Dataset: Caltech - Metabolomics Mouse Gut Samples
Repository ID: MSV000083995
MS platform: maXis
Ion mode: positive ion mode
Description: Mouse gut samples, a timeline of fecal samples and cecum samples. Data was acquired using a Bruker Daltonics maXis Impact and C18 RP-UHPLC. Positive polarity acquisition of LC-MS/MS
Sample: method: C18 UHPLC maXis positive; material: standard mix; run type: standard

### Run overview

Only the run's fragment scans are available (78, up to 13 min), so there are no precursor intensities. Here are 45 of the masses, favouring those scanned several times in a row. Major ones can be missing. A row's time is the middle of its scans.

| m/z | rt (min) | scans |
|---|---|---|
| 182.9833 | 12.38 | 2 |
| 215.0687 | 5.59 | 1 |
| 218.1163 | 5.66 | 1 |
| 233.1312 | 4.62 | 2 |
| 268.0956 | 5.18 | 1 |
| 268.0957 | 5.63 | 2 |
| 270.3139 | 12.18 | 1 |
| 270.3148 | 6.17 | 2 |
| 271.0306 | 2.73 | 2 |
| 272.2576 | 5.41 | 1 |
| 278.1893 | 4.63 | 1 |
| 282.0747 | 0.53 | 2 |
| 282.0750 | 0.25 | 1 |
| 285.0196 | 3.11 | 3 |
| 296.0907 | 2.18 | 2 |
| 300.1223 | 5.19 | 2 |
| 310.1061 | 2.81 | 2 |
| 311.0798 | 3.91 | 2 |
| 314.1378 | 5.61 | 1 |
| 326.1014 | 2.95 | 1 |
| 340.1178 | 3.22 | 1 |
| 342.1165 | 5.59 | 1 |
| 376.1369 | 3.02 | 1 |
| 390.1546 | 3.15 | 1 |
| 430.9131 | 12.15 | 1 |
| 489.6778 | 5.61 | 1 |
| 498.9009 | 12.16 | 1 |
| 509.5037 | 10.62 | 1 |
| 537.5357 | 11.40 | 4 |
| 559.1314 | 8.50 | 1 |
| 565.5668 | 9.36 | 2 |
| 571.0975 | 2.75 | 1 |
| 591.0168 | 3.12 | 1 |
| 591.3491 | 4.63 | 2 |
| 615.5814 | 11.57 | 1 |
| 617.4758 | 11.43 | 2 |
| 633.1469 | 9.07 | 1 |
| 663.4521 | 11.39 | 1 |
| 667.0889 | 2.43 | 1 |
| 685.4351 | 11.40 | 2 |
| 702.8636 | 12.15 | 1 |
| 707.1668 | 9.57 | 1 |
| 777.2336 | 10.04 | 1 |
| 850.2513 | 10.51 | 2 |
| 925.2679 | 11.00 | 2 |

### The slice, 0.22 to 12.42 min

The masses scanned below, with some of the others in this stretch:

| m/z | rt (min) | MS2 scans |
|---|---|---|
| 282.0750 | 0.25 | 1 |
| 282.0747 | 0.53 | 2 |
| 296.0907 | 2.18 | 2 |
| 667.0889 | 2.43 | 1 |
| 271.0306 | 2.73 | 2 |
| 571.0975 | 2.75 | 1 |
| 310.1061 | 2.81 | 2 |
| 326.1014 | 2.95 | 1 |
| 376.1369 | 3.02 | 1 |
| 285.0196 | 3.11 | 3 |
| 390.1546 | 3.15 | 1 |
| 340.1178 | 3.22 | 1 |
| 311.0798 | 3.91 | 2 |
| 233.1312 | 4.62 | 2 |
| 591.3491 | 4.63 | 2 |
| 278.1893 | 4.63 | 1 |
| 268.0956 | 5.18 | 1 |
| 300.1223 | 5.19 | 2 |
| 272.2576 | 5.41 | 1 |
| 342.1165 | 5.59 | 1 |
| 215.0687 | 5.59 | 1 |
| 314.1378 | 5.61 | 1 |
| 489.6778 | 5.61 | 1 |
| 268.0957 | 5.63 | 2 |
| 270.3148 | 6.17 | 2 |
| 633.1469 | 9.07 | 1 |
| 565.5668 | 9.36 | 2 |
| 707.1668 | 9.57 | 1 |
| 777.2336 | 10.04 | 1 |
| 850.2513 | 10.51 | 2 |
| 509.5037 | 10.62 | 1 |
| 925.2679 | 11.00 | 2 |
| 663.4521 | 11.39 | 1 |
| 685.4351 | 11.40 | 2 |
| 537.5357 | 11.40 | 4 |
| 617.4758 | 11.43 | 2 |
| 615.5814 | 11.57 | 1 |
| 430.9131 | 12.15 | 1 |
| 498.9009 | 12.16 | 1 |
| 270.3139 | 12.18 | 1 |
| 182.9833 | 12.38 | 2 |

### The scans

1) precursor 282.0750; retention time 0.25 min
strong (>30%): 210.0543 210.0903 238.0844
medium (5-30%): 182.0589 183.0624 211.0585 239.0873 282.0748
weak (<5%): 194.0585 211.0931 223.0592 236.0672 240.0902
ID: Ion C16H12NO4+, likely [M+H]+ of C16H11NO4; structure open. Confidence 0.80.
Peak assignments:
282.0748 C16H12NO4+ precursor
238.0844 C15H12NO2+ (CO2 lost)
210.0903 C14H12NO+ (C2O3 lost)
210.0543 C13H8NO2+ (C3H4O2 lost)
182.0589 C12H8NO+

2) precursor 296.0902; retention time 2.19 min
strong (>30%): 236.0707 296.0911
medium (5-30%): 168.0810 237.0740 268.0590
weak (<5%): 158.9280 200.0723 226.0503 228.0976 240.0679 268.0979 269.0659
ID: Ion formula probably C17H14NO4+. Confidence 0.70.
Peak assignments:
296.0911 C17H14NO4+ precursor
268.0590 C15H10NO4+ (C2H4 lost)
236.0707 C15H10NO2+ (C2H4O2 lost)
226.0503 C13H8NO3+ (C4H6O lost)
168.0810 C12H10N+

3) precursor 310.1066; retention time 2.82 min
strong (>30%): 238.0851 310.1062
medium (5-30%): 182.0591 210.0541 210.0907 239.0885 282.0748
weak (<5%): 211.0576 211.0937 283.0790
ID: Ion formula probably C18H16NO4+. Confidence 0.58.
Peak assignments:
310.1062 C18H16NO4+ precursor
282.0748 C16H12NO4+ (C2H4 lost)
238.0851 C15H12NO2+ (C3H4O2 lost)
210.0907 C14H12NO+
210.0541 C13H8NO2+
182.0591 C12H8NO+

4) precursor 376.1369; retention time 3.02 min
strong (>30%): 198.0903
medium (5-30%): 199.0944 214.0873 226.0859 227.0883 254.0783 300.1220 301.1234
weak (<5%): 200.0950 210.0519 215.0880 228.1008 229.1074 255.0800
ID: Ion C19H22NO7+, likely [M+H]+ of C19H21NO7; structure open. Confidence 0.89.
Peak assignments:
300.1220 C17H18NO4+ (C2H4O3 lost)
254.0783 C15H12NO3+
226.0859 C14H12NO2+
198.0903 C13H12NO+

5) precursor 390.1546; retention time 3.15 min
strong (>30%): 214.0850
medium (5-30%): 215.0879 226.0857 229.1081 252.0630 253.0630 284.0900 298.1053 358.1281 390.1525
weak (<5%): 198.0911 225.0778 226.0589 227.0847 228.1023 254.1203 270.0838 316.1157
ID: Ion C20H24NO7+, likely [M+H]+ of C20H23NO7; structure open. Confidence 0.74.
Peak assignments:
390.1525 C20H24NO7+ precursor
358.1281 C19H20NO6+ (CH4O lost)
298.1053 C17H16NO4+ (C3H8O3 lost)
284.0900 C16H14NO4+
252.0630 C12H12O6+•
226.0857 C14H12NO2+
214.0850 C13H12NO2+
198.0911 C13H12NO+

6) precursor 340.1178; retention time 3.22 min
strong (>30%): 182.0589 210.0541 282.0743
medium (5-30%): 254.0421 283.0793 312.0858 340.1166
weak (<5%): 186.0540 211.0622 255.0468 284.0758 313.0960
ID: Ion formula probably C19H18NO5+. Confidence 0.73.
Peak assignments:
340.1166 C19H18NO5+ precursor
312.0858 C17H14NO5+ (C2H4 lost)
282.0743 C16H12NO4+ (C3H6O lost)
254.0421 C14H8NO4+ (C5H10O lost)
210.0541 C13H8NO2+
186.0540 C11H8NO2+
182.0589 C12H8NO+

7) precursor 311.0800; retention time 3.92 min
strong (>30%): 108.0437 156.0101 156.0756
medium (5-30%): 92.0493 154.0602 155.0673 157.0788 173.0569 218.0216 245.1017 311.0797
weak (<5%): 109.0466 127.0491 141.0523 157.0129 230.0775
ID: Likely Sulfadimethoxine, COc1cc(NS(=O)(=O)c2ccc(N)cc2)nc(OC)n1 (C12H14N4O4S, [M+H]+). Confidence 0.79. Likely class: Benzene and substituted derivatives.
Peak assignments:
311.0797 C12H15N4O4S+ precursor
245.1017 C12H13N4O2+ (H2O2S lost)
218.0216 C6H8N3O4S+ (C6H7N lost)
156.0756 C6H10N3O2+
156.0101 C6H6NO2S+
154.0602 C6H8N3O2+
108.0437 C6H6NO+
92.0493 C6H6N+
Structure candidates for C12H14N4O4S [M+H]+, most likely first:
Sulfadimethoxine, COc1cc(NS(=O)(=O)c2ccc(N)cc2)nc(OC)n1 (0.79)
sulphamoprine, COc1cc(OC)nc(NS(=O)(=O)c2ccc(N)cc2)n1 (0.09)
Sulfadoxine, COc1ncnc(NS(=O)(=O)c2ccc(N)cc2)c1OC (0.05)
not listed (0.07)

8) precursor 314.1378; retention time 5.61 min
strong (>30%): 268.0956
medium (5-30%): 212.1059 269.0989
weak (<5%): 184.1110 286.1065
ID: Likely Coumarin 314, CCOC(=O)c1cc2cc3c4c(c2oc1=O)CCCN4CCC3 (C18H19NO4, [M+H]+). Confidence 0.89. Likely class: Coumarins and derivatives.
Peak assignments:
268.0956 C16H14NO3+ (C2H6O lost)
212.1059 C14H14NO+
184.1110 C13H14N+
Structure candidates for C18H19NO4 [M+H]+, most likely first:
Coumarin 314, CCOC(=O)c1cc2cc3c4c(c2oc1=O)CCCN4CCC3 (0.89)
not listed (0.11)

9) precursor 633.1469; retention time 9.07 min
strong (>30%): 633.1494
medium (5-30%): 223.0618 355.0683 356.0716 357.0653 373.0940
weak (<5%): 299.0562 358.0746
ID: Reads as siloxane background ion. Confidence 0.95.

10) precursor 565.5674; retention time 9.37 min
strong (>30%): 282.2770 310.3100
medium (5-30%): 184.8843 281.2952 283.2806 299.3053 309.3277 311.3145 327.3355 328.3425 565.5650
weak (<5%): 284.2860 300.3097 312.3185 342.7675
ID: [M+H]+ of C36H72N2O2; probably N-[2-(hexadecanoylamino)ethyl]octadecanamide, CCCCCCCCCCCCCCCCCC(=O)NCCNC(=O)CCCCCCCCCCCCCCC or a near isomer. Confidence 0.73. Likely class: Fatty Acyls.
Peak assignments:
565.5650 C36H73N2O2+ precursor
327.3355 C20H43N2O+
310.3100 C20H40NO+
299.3053 C18H39N2O+
282.2770 C18H36NO+
281.2952 C18H37N2+

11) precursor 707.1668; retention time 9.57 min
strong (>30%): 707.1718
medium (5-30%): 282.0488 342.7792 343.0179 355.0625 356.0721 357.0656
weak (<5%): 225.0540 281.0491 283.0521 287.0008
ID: Reads as siloxane background ion. A better scan would help confirm this. Confidence 0.93.

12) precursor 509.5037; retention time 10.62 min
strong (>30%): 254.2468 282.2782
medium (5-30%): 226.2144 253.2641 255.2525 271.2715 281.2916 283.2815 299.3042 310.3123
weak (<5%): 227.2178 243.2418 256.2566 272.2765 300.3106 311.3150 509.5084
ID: Tentatively N-[2-(tetradecanoylamino)ethyl]hexadecanamide, CCCCCCCCCCCCCCCC(=O)NCCNC(=O)CCCCCCCCCCCCC or a related isomer (C32H64N2O2, [M+H]+). Confidence 0.50. Likely class: Fatty Acyls.
Peak assignments:
299.3042 C18H39N2O+
282.2782 C18H36NO+
271.2715 C16H35N2O+
254.2468 C16H32NO+
253.2641 C16H33N2+
243.2418 C14H31N2O+
226.2144 C14H28NO+

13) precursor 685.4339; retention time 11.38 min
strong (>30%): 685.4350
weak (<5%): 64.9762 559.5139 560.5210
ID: Composition C42H63NaO4P+; not identified further. This ion alone may not settle the call.

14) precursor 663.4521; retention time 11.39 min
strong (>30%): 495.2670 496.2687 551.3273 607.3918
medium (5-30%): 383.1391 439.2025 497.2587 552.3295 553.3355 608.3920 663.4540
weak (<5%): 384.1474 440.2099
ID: Tris(2,4-di-tert-butylphenyl)phosphate, C42H63O4P, [M+H]+, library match (level 2). SMILES CC(C)(C)c1ccc(OP(=O)(Oc2ccc(C(C)(C)C)cc2C(C)(C)C)Oc2ccc(C(C)(C)C)cc2C(C)(C)C)c(C(C)(C)C)c1. Class: Organic acids and derivatives / Organic phosphoric acids and derivatives.
Peak assignments:
663.4540 C42H64O4P+ precursor
608.3920 C38H57O4P+•
607.3918 C38H56O4P+ (C4H8 lost)
551.3273 C34H48O4P+
495.2670 C30H40O4P+
439.2025 C26H32O4P+
383.1391 C22H24O4P+

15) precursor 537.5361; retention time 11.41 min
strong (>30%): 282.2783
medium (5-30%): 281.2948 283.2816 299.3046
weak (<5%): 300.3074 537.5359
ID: Tentatively N-[2-(hexadecanoylamino)ethyl]hexadecanamide, CCCCCCCCCCCCCCCC(=O)NCCNC(=O)CCCCCCCCCCCCCCC or a related isomer (C34H68N2O2, [M+H]+). Confidence 0.68. Likely class: Fatty Acyls.
Peak assignments:
537.5359 C34H69N2O2+ precursor
299.3046 C18H39N2O+
282.2783 C18H36NO+
281.2948 C18H37N2+

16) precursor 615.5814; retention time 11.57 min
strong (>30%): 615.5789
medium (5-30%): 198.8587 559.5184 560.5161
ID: Reads as inorganic or metal-containing ion. A better scan would help confirm this. Confidence 0.78.

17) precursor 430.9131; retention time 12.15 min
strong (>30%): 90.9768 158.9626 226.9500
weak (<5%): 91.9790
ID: Reads as salt cluster ion. Confidence 0.80.

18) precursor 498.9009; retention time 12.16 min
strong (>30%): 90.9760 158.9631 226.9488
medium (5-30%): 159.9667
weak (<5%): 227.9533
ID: Reads as salt cluster ion. Confidence 0.96.

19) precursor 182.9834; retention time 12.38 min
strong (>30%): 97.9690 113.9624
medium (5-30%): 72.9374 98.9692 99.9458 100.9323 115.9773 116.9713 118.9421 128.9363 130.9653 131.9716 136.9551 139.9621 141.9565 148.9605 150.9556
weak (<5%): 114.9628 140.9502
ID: Reads as inorganic or metal-containing ion. Confidence 0.80.

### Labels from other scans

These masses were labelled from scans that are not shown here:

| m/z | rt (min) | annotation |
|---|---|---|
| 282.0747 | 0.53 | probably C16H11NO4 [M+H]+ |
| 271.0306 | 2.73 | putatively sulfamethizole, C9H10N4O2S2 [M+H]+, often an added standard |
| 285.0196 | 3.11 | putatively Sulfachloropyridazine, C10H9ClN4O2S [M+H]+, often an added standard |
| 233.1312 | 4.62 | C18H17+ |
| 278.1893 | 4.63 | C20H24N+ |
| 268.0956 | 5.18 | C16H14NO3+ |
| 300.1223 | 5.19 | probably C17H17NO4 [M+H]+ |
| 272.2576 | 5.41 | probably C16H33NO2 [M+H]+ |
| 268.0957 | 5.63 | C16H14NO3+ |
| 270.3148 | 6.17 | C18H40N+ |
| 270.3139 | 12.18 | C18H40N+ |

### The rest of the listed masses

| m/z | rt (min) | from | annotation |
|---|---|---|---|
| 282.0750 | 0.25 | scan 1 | probably C16H11NO4 [M+H]+ |
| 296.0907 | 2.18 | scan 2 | tentatively C17H14NO4+ |
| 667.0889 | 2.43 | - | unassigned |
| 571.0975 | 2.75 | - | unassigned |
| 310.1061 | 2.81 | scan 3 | tentatively C18H16NO4+ |
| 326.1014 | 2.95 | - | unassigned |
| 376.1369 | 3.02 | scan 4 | probably C19H21NO7 [M+H]+ |
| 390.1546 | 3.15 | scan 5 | probably C20H23NO7 [M+H]+ |
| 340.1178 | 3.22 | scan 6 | tentatively C19H18NO5+ |
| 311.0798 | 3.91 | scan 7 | likely Sulfadimethoxine, C12H14N4O4S [M+H]+, often an added standard |
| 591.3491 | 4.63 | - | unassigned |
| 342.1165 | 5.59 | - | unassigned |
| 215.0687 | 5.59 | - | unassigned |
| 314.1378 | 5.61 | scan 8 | likely Coumarin 314, C18H19NO4 [M+H]+, usually a lab contaminant |
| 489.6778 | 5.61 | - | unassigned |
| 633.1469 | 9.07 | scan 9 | probably a siloxane background ion |
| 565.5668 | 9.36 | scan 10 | likely N-[2-(hexadecanoylamino)ethyl]octadecanamide or an isomer, C36H72N2O2 [M+H]+, usually a lab contaminant |
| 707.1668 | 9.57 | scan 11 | probably a siloxane background ion |
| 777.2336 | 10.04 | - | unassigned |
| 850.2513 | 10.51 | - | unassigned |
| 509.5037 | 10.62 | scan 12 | tentatively N-[2-(tetradecanoylamino)ethyl]hexadecanamide or an isomer, C32H64N2O2 [M+H]+, usually a lab contaminant |
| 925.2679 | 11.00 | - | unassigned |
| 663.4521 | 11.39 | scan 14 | putatively Tris(2,4-di-tert-butylphenyl)phosphate, C42H63O4P [M+H]+, usually a lab contaminant |
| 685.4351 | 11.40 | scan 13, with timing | probably [M+Na]+ of the molecule that gives 663.4521 (putatively Tris(2,4-di-tert-butylphenyl)phosphate), usually a lab contaminant |
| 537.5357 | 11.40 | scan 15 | tentatively N-[2-(hexadecanoylamino)ethyl]hexadecanamide or an isomer, C34H68N2O2 [M+H]+, usually a lab contaminant |
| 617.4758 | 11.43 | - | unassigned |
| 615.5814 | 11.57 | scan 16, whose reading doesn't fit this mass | unassigned |
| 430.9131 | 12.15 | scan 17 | probably a salt cluster ion |
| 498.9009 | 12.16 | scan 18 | probably a salt cluster ion |
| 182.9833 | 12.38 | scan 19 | probably an inorganic or metal-containing ion |

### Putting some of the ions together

- At 11.39 min, 2 masses probably come from one molecule, putatively Tris(2,4-di-tert-butylphenyl)phosphate (C42H63O4P), usually a lab contaminant: 663.4521 [M+H]+ and 685.4351 [M+Na]+.